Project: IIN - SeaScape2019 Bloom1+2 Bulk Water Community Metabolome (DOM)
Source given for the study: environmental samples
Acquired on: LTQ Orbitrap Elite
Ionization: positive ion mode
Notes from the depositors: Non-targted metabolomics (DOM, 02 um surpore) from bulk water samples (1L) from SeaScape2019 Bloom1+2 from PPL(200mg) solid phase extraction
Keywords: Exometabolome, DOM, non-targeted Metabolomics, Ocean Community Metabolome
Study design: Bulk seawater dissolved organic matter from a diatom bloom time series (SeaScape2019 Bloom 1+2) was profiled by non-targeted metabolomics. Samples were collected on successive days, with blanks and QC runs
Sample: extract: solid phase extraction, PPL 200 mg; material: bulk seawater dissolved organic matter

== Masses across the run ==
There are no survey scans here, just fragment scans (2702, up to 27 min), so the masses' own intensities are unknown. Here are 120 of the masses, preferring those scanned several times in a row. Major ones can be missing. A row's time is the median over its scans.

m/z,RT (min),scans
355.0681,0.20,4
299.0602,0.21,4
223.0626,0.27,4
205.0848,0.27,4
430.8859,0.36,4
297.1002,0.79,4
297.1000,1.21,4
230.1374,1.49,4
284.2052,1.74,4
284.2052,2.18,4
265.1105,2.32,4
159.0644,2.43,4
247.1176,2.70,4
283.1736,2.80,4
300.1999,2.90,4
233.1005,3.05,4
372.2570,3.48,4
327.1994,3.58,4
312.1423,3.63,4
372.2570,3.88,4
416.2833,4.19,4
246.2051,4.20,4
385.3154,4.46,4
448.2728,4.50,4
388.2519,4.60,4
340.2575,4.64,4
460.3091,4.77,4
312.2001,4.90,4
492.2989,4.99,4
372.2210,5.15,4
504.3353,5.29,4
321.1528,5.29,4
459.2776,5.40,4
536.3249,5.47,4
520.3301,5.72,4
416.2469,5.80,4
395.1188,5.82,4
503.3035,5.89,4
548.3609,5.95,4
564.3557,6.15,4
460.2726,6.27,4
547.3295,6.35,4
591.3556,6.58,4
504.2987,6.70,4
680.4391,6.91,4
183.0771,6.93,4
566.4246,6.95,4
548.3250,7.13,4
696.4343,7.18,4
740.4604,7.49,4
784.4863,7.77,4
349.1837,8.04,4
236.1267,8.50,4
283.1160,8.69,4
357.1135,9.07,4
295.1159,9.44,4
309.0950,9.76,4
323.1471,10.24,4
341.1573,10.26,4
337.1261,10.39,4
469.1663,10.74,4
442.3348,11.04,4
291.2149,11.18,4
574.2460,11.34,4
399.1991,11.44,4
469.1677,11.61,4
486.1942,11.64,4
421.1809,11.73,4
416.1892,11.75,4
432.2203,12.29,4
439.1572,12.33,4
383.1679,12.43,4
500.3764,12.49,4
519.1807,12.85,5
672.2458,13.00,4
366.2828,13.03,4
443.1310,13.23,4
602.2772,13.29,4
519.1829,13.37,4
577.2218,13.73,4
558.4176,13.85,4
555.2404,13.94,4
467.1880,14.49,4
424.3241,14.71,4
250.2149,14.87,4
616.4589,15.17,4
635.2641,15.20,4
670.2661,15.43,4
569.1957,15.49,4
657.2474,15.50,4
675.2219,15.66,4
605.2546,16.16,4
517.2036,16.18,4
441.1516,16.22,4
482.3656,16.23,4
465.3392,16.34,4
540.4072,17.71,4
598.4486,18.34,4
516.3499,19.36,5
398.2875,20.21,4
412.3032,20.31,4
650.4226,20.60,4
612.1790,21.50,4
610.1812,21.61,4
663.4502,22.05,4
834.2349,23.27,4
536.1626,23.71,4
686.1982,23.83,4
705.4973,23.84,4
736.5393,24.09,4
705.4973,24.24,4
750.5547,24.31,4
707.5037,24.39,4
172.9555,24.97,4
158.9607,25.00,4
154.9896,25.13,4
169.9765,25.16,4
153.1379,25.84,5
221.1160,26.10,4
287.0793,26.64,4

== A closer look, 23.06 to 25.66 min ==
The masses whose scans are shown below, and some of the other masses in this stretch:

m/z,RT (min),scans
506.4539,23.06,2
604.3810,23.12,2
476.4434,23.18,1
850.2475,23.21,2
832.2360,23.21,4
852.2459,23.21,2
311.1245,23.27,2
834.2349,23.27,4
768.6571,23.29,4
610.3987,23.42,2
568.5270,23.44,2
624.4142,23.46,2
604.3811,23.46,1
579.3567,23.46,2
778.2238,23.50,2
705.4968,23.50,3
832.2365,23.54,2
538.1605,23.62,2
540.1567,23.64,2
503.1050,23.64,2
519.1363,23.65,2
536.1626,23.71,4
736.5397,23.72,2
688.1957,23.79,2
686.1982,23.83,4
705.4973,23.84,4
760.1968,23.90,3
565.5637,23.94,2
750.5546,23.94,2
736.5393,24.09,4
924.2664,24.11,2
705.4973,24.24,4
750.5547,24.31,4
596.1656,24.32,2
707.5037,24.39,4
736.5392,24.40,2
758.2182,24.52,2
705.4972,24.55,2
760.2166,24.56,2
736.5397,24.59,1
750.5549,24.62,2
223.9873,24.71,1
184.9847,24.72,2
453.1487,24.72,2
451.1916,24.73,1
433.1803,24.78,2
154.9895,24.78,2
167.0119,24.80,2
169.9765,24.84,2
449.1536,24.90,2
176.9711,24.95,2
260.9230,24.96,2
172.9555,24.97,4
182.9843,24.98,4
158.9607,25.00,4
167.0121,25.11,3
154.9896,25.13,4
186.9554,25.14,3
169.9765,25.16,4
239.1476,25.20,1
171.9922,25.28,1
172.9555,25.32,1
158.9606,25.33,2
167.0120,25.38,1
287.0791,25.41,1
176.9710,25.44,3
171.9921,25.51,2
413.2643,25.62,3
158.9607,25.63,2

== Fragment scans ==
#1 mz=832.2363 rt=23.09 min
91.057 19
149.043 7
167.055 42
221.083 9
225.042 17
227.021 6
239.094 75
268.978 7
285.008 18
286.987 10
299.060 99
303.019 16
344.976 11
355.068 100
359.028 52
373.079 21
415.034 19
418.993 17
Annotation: Reads as siloxane background ion. Confidence 0.95.

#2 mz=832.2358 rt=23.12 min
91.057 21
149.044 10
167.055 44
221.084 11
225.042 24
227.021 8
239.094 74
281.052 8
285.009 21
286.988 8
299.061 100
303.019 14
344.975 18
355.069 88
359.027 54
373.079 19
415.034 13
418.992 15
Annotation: Reads as siloxane background ion. Confidence 0.95.

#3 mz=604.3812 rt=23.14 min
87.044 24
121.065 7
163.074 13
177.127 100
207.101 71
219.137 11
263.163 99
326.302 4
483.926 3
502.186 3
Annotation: Likely Cc1cc(CCC(=O)OCCOCCOCCOC(=O)CCc2cc(C)c(O)c(C(C)(C)C)c2)cc(C(C)(C)C)c1O (C34H50O8, [M+NH4]+). Confidence 0.84. Likely class: Benzene and substituted derivatives.
Peaks: 87.044: C4H7O2+; 121.065: C8H9O+; 163.074: C10H11O2+; 177.127: C12H17O+; 207.101: C12H15O3+; 219.137: C14H19O2+; 263.163: C16H23O3+
Candidates for C34H50O8 [M+NH4]+, with the chance of each: Cc1cc(CCC(=O)OCCOCCOCCOC(=O)CCc2cc(C)c(O)c(C(C)(C)C)c2)cc(C(C)(C)C)c1O 0.84; something else 0.16

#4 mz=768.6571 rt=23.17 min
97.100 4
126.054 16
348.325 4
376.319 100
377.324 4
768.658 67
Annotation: Ion formula probably C48H86N3O4+. Confidence 0.57.
Peaks: 126.054: C6H8NO2+; 376.319: C24H42NO2+; 768.658: C48H86N3O4+ (precursor)

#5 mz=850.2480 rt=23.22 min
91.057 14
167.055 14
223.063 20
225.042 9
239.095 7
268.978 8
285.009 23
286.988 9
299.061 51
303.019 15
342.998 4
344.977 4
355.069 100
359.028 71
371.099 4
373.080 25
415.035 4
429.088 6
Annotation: Reads as siloxane background ion. Confidence 0.95.

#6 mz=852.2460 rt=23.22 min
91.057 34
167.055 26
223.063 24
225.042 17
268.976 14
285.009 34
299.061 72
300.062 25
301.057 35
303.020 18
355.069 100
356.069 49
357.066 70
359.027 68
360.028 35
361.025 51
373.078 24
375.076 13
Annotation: Reads as siloxane background ion. Confidence 0.95.

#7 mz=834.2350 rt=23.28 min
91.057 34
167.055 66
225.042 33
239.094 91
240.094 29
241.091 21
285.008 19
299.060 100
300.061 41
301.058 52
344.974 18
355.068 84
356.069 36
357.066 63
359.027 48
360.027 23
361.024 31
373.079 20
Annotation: Unknown.

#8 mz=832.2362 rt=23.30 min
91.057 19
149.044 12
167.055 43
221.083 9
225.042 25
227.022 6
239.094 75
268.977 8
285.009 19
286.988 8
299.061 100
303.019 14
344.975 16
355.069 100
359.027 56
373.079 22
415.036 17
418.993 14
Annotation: Reads as siloxane background ion. Confidence 0.95.

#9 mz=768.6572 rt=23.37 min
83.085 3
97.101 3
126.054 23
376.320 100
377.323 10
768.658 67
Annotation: Ion formula probably C48H86N3O4+. Confidence 0.57.
Peaks: 126.054: C6H8NO2+; 376.320: C24H42NO2+; 768.658: C48H86N3O4+ (precursor)

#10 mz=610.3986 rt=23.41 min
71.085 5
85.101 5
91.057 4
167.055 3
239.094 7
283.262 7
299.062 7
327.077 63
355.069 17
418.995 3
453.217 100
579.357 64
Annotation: Losses from the precursor: CH5N to 579.357. By mass alone: 71.085 C5H11+.

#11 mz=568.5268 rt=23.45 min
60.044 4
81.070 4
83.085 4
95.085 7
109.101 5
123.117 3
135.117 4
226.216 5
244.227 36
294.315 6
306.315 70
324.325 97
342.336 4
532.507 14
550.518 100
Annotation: Tentatively the lipid Cer 35:1;O3 (C35H69NO4, [M+H]+). Confidence 0.56.
Peaks: 60.044: C2H6NO+; 81.070: C6H9+; 83.085: C6H11+; 95.085: C7H11+; 109.101: C8H13+; 226.216: C14H28NO+; 244.227: C14H30NO2+; 294.315: C20H40N+; 306.315: C21H40N+; 324.325: C21H42NO+; 342.336: C21H44NO2+; 532.507: C35H66NO2+ (2 H2O lost); 550.518: C35H68NO3+ (H2O lost)

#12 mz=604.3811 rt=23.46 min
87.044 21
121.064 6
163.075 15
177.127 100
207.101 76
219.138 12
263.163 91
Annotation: Likely Cc1cc(CCC(=O)OCCOCCOCCOC(=O)CCc2cc(C)c(O)c(C(C)(C)C)c2)cc(C(C)(C)C)c1O (C34H50O8, [M+NH4]+). Confidence 0.84. Likely class: Benzene and substituted derivatives.
Peaks: 87.044: C4H7O2+; 121.064: C8H9O+; 163.075: C10H11O2+; 177.127: C12H17O+; 207.101: C12H15O3+; 219.138: C14H19O2+; 263.163: C16H23O3+
Candidates for C34H50O8 [M+NH4]+, with the chance of each: Cc1cc(CCC(=O)OCCOCCOCCOC(=O)CCc2cc(C)c(O)c(C(C)(C)C)c2)cc(C(C)(C)C)c1O 0.84; something else 0.16

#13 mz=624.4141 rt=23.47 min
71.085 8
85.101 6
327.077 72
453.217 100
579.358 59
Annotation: Losses from the precursor: C2H7N to 579.358. By mass alone: 85.101 C6H13+, 71.085 C5H11+.

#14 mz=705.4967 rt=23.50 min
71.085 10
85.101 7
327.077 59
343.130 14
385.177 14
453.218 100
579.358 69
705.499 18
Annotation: Ion formula probably C45H70O4P+. Confidence 0.67.
Peaks: 71.085: C5H11+; 85.101: C6H13+; 327.077: C18H16O4P+; 453.218: C27H34O4P+; 579.358: C36H52O4P+ (C9H18 lost); 705.499: C45H70O4P+ (precursor)
Candidates for C45H69O4P [M+H]+, with the chance of each: tris(2-nonylphenyl) phosphate, CCCCCCCCCc1ccccc1OP(=O)(Oc1ccccc1CCCCCCCCC)Oc1ccccc1CCCCCCCCC 0.09; tris[2-(7-methyloctyl)phenyl] phosphate, CC(C)CCCCCCc1ccccc1OP(=O)(Oc1ccccc1CCCCCCC(C)C)Oc1ccccc1CCCCCCC(C)C 0.07; tris(4-nonylphenyl) phosphate, CCCCCCCCCc1ccc(OP(=O)(Oc2ccc(CCCCCCCCC)cc2)Oc2ccc(CCCCCCCCC)cc2)cc1 0.07; CCCCCCC(C)(C)c1ccc(OP(=O)(Oc2ccc(C(C)(C)CCCCCC)cc2)Oc2ccc(C(C)(C)CCCCCC)cc2)cc1 (in silico) 0.04; something else 0.73

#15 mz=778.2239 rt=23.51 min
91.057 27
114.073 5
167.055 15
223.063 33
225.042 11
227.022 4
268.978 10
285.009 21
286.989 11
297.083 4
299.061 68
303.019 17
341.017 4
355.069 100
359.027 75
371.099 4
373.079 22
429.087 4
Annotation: Reads as siloxane background ion. Confidence 0.95.

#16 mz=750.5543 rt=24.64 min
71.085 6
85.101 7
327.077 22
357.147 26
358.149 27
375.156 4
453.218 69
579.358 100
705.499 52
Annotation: Losses from the precursor: C2H7N to 705.499. By mass alone: 85.101 C6H13+, 71.085 C5H11+.

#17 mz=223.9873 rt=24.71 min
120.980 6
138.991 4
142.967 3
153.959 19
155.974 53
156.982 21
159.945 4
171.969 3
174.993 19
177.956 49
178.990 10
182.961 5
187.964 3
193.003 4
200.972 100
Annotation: Reads as inorganic or metal-containing ion. Confidence 0.80.

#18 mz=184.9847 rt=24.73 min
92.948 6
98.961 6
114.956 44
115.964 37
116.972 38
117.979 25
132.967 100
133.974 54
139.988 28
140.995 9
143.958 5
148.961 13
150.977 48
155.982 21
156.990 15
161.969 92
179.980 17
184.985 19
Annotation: Reads as inorganic or metal-containing ion. Confidence 0.80.

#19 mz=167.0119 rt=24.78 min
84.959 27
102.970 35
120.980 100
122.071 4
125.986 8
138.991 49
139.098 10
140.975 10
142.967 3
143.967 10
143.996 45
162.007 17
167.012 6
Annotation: Reads as inorganic or metal-containing ion. A better scan would help confirm this. Confidence 0.78.

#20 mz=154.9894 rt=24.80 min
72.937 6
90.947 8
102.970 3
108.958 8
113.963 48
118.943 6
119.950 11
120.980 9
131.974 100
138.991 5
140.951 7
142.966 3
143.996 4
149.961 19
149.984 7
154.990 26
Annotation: Reads as inorganic or metal-containing ion. Confidence 0.80.

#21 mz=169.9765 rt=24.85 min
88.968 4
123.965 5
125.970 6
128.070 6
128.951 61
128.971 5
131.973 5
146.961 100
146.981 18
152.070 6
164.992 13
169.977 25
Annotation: Reads as inorganic or metal-containing ion. Confidence 0.80.

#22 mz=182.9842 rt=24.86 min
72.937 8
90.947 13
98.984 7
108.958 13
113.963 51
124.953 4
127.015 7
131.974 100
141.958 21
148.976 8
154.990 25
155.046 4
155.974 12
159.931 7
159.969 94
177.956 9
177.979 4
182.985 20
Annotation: Reads as inorganic or metal-containing ion. Confidence 0.80.

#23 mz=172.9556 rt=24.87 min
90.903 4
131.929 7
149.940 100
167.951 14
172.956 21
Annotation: Reads as inorganic or metal-containing ion. Confidence 0.80.

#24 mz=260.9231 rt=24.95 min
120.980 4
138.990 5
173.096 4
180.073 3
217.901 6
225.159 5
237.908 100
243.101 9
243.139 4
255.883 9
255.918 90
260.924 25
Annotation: Reads as inorganic or metal-containing ion. Confidence 0.80.

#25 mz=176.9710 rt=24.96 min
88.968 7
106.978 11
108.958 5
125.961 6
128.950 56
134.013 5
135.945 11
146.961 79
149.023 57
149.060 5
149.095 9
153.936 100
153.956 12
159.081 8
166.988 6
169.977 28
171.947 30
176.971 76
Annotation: Reads as inorganic or metal-containing ion. A better scan would help confirm this. Confidence 0.78.

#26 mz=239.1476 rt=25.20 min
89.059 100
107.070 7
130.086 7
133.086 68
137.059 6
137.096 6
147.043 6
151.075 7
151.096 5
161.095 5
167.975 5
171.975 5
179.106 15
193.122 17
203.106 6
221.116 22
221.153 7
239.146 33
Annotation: [M+H]+ of C10H22O6; best candidate, uncertain: pentaethylene glycol, OCCOCCOCCOCCOCCO. A better scan would help confirm this. Confidence 0.63.
Peaks: 89.059: C4H9O2+ (C6H14O4 lost); 107.070: C4H11O3+ (C6H12O3 lost); 133.086: C6H13O3+ (C4H10O3 lost); 137.059: C8H9O2+; 137.096: C9H13O+; 151.075: C9H11O2+; 151.096: C6H15O4+ (C4H8O2 lost); 239.146: C10H23O6+ (precursor)
Candidates for C10H22O6 [M+H]+, with the chance of each: pentaethylene glycol, OCCOCCOCCOCCOCCO 0.63; something else 0.37

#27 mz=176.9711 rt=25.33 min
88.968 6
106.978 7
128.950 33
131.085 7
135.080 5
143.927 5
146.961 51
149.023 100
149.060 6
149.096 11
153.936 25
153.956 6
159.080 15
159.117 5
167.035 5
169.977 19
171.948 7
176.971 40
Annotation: Reads as inorganic or metal-containing ion. A better scan would help confirm this. Confidence 0.78.

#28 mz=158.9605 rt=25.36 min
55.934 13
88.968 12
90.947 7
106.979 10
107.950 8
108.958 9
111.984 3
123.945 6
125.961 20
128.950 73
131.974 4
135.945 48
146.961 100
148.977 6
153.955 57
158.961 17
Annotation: Reads as inorganic or metal-containing ion. Confidence 0.80.

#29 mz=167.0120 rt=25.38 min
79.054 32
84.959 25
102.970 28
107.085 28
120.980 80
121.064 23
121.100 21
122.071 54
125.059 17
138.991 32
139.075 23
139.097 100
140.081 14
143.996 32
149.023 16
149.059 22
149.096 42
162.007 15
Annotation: No confident match or formula.

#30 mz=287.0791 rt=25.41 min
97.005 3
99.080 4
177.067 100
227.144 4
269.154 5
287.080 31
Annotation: Ion C9H21O6P2+, likely [M+H]+ of C9H20O6P2; structure open. Confidence 0.75.
Peaks: 177.067: C7H14O3P+ (C2H7O3P lost); 287.080: C9H21O6P2+ (precursor)
Candidates for C9H20O6P2 [M+H]+, with the chance of each: CCC1(COP(C)(=O)OC)COP(C)(=O)OC1 0.38; 1,2-bis(dimethoxyphosphoryl)-1,2-dimethylcyclopropane, COP(=O)(OC)C1(C)CC1(C)P(=O)(OC)OC 0.10; CCC1(COP(C)(=O)CO)COP(C)(=O)OC1 0.08; COP1(=O)OC(C)(P(=O)(OC)OC)CC1(C)C 0.07; something else 0.37

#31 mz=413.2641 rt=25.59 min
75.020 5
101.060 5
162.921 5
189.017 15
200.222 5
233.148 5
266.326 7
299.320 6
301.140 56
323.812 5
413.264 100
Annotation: Tentatively Dioctyl Phthalate, CCCCCCCCOC(=O)c1ccccc1C(=O)OCCCCCCCC or a related isomer (C24H38O4, [M+Na]+). Confidence 0.61. Likely class: Benzene and substituted derivatives.
Peaks: 101.060: C5H9O2+; 301.140: C16H22NaO4+ (C8H16 lost); 413.264: C24H38NaO4+ (precursor)

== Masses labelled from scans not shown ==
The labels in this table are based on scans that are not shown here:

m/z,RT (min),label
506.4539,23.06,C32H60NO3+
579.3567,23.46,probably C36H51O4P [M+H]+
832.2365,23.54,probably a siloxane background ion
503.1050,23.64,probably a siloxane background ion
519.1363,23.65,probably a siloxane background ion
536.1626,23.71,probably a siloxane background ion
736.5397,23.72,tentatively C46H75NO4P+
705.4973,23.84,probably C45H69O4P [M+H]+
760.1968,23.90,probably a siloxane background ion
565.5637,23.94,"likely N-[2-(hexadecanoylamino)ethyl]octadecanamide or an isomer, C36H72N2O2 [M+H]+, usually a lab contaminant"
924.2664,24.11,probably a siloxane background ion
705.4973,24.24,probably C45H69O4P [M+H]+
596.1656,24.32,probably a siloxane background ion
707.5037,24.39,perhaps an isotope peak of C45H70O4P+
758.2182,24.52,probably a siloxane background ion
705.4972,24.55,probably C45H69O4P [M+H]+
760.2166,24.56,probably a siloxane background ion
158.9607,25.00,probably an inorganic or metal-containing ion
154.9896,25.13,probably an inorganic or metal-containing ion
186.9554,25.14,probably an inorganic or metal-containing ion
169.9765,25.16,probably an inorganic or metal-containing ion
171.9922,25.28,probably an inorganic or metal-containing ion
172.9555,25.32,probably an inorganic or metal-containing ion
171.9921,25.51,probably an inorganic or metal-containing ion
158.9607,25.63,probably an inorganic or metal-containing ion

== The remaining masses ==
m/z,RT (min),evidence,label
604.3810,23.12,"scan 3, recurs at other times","likely Cc1cc(CCC(=O)OCCOCCOCCOC(=O)CCc2cc(C)c(O)c(C(C)(C)C)c2)cc(C(C)(C)C)c1O, C34H50O8 [M+NH4]+, usually a lab contaminant (perhaps background, or a peak's tail)"
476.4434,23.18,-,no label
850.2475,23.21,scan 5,probably a siloxane background ion
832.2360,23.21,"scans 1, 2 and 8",probably a siloxane background ion
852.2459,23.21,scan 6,probably a siloxane background ion
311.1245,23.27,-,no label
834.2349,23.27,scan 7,no label
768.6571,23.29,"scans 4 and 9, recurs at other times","tentatively C48H86N3O4+ (perhaps background, or a peak's tail)"
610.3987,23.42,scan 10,no label
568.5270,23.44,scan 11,"tentatively Cer 35:1;O3, C35H69NO4 [M+H]+"
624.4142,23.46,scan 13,no label
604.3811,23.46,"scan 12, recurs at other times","likely Cc1cc(CCC(=O)OCCOCCOCCOC(=O)CCc2cc(C)c(O)c(C(C)(C)C)c2)cc(C(C)(C)C)c1O, C34H50O8 [M+NH4]+, usually a lab contaminant (perhaps background, or a peak's tail)"
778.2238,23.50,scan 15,probably a siloxane background ion
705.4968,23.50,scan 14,tentatively C45H70O4P+
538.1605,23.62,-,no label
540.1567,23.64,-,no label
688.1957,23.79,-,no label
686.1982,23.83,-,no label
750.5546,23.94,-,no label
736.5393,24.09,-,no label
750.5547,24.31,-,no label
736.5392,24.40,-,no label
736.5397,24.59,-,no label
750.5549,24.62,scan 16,no label
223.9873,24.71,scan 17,probably an inorganic or metal-containing ion
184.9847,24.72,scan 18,probably an inorganic or metal-containing ion
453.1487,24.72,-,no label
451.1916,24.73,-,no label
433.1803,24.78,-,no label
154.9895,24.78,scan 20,probably an inorganic or metal-containing ion
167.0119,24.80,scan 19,probably an inorganic or metal-containing ion
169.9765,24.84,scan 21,probably an inorganic or metal-containing ion
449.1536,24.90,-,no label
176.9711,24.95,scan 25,probably an inorganic or metal-containing ion
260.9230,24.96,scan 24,probably an inorganic or metal-containing ion
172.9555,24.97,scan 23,probably an inorganic or metal-containing ion
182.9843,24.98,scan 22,probably an inorganic or metal-containing ion
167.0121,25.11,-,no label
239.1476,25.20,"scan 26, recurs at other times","tentatively pentaethylene glycol, C10H22O6 [M+H]+, usually a lab contaminant (perhaps background, or a peak's tail)"
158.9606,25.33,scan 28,probably an inorganic or metal-containing ion
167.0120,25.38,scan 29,no label
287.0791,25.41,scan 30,probably C9H20O6P2 [M+H]+
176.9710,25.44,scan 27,probably an inorganic or metal-containing ion
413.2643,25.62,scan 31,"tentatively Dioctyl Phthalate or an isomer, C24H38O4 [M+Na]+, usually a lab contaminant"